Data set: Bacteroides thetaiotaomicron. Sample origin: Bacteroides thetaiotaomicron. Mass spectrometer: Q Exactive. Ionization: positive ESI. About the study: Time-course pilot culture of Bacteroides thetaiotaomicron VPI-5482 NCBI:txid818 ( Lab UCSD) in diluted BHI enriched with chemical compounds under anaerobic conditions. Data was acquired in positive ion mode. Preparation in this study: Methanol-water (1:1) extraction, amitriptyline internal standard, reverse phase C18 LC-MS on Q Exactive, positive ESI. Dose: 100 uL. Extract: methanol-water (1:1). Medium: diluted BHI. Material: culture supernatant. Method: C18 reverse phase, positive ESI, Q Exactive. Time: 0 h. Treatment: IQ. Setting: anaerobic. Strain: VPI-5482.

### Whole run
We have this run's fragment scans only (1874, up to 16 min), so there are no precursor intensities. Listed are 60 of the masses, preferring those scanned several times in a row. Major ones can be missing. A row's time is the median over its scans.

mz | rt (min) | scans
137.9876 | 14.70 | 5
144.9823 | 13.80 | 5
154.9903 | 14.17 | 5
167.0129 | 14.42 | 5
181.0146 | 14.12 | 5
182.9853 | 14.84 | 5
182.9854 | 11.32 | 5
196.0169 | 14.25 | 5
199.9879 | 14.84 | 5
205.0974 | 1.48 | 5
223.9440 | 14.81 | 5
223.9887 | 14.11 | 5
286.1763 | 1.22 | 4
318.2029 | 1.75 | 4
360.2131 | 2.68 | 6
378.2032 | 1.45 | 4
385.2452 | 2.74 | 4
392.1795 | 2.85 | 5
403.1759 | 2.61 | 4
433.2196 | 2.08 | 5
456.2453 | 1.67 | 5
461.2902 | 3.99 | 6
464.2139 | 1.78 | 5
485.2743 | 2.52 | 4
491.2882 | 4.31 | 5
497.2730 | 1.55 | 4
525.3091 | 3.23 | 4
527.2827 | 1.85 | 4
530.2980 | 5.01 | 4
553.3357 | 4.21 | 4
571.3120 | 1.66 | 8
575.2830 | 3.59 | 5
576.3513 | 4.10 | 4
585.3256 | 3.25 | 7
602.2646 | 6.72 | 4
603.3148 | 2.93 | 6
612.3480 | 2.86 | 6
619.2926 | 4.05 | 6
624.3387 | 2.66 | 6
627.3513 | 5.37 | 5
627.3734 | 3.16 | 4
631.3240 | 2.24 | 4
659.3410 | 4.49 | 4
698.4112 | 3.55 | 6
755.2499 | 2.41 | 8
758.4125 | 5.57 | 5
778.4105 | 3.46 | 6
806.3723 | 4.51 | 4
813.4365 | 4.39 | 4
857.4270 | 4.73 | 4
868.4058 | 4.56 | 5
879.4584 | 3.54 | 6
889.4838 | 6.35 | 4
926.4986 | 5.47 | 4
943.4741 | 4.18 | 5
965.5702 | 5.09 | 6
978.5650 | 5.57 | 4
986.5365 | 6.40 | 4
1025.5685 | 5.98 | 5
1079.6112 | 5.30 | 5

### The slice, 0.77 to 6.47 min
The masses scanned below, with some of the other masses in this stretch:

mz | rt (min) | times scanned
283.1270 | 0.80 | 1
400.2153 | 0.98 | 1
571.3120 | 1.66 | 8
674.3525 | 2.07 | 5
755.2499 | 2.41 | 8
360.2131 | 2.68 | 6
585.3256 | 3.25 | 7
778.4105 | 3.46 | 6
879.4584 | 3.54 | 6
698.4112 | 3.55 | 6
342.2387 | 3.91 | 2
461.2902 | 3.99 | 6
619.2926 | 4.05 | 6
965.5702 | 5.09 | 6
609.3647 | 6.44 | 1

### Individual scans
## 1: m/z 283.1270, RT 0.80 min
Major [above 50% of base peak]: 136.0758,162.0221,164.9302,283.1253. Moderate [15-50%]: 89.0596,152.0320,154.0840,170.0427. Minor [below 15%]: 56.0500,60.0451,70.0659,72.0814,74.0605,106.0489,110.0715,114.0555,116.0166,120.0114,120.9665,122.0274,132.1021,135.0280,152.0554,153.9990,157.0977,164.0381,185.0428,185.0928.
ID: Composition C11H20N2NaO5+; not identified further. Another ion of the same compound would help confirm this.
Annotated peaks:
  60.0451 C2H6NO+
  70.0659 C4H8N+
  72.0814 C4H10N+
  74.0605 C3H8NO+
  89.0596 C4H9O2+
  114.0555 C5H8NO2+
  132.1021 C6H14NO2+
  135.0280 C4H7O5+
  136.0758 C8H10NO+
  152.0320 C5H7NNaO3+
  152.0554 C4H10NO5+
  154.0840 C6H13NNaO2+
  157.0977 C7H13N2O2+
  170.0427 C5H9NNaO4+
  185.0428 C6H10NaO5+
  185.0928 C8H13N2O3+
  283.1253 precursor

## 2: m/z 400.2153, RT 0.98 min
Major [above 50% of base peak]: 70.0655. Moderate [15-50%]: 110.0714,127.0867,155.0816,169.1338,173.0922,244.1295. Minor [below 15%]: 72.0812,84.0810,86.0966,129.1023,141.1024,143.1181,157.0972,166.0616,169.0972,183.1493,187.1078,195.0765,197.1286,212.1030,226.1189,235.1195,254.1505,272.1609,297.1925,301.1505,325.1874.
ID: Low-mass fragments fit 173.0922 C7H13N2O3+, 169.1338 C9H17N2O+, 169.0972 C8H13N2O2+, 155.0816 C7H11N2O2+, 143.1181 C7H15N2O+, 141.1024 C7H13N2O+, 129.1023 C6H13N2O+, 127.0867 C6H11N2O+, 110.0714 C5H8N3+, 86.0966 C5H12N+, 84.0810 C5H10N+, 72.0812 C4H10N+, 70.0655 C4H8N+. Commonly read as 110.0714 (histidine immonium), 70.0655 (proline immonium), though other structures fit.

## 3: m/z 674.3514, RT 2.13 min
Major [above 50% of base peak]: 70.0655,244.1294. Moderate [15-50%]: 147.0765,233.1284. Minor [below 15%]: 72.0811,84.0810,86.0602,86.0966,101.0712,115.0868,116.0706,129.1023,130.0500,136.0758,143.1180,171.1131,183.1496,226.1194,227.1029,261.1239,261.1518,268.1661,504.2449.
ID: Tentatively CC(N)C(=O)NC(C(=O)N1CCCC1C(=O)NC(Cc1ccc(O)cc1)C(=O)N1CCCC1C(=O)NC(CCC(N)=O)C(=O)O)C(C)C or a related isomer (C32H47N7O9, [M+H]+). Class: Carboxylic acids and derivatives.
Annotated peaks:
  70.0655 C4H8N+
  84.0810 C5H10N+
  130.0500 C5H8NO3+
  143.1180 C7H15N2O+
  147.0765 C5H11N2O3+
  227.1029 C10H15N2O4+
  233.1284 C13H17N2O2+
  244.1294 C10H18N3O4+
  261.1239 C14H17N2O3+

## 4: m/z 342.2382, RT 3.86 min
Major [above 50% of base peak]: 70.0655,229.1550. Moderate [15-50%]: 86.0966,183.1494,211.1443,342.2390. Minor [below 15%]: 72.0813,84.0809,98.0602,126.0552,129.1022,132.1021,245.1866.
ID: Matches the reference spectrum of diprotin A. Formula C17H31N3O4, ion [M+H]+, structure CCC(C)C(N)C(=O)N1CCCC1C(=O)NC(C(=O)O)C(C)CC. Regioisomers cannot be ruled out by MS2. Compound class: Carboxylic acids and derivatives.
Annotated peaks:
  70.0655 C4H8N+
  86.0966 C5H12N+
  98.0602 C5H8NO+
  126.0552 C6H8NO2+
  132.1021 C6H14NO2+
  183.1494 C10H19N2O+
  211.1443 C11H19N2O2+
  229.1550 C11H21N2O3+
  342.2390 precursor

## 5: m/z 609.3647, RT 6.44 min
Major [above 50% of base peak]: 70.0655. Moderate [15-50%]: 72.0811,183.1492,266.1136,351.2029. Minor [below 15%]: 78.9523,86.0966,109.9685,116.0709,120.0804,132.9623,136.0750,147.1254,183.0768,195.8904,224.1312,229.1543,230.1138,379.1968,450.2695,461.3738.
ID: C29H49N6O8+; most likely C29H48N6O8 as [M+H]+. No structure assigned.
Annotated peaks:
  70.0655 C4H8N+
  72.0811 C4H10N+
  86.0966 C5H12N+
  183.0768 C8H11N2O3+
  183.1492 C10H19N2O+
  229.1543 C11H21N2O3+
  230.1138 C9H16N3O4+
  266.1136 C12H16N3O4+
  379.1968 C18H27N4O5+

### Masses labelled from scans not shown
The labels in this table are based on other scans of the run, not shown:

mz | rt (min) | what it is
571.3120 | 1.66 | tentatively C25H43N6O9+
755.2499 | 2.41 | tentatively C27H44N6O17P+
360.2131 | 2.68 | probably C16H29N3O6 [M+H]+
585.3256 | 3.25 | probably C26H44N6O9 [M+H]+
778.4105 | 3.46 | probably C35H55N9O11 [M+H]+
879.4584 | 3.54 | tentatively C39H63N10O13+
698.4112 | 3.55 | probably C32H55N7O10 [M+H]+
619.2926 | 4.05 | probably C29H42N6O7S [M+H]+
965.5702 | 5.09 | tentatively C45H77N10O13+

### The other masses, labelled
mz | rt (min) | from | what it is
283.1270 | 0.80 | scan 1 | probably C11H20N2NaO5+
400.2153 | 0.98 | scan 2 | unknown
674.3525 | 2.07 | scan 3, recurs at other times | tentatively CC(N)C(=O)NC(C(=O)N1CCCC1C(=O)NC(Cc1ccc(O)cc1)C(=O)N1CCCC1C(=O)NC(CCC(N)=O)C(=O)O)C(C)C or an isomer, C32H47N7O9 [M+H]+ (perhaps background, or a peak's tail)
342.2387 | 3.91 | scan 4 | putatively diprotin A or an isomer, C17H31N3O4 [M+H]+
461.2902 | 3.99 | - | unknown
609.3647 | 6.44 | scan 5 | probably C29H48N6O8 [M+H]+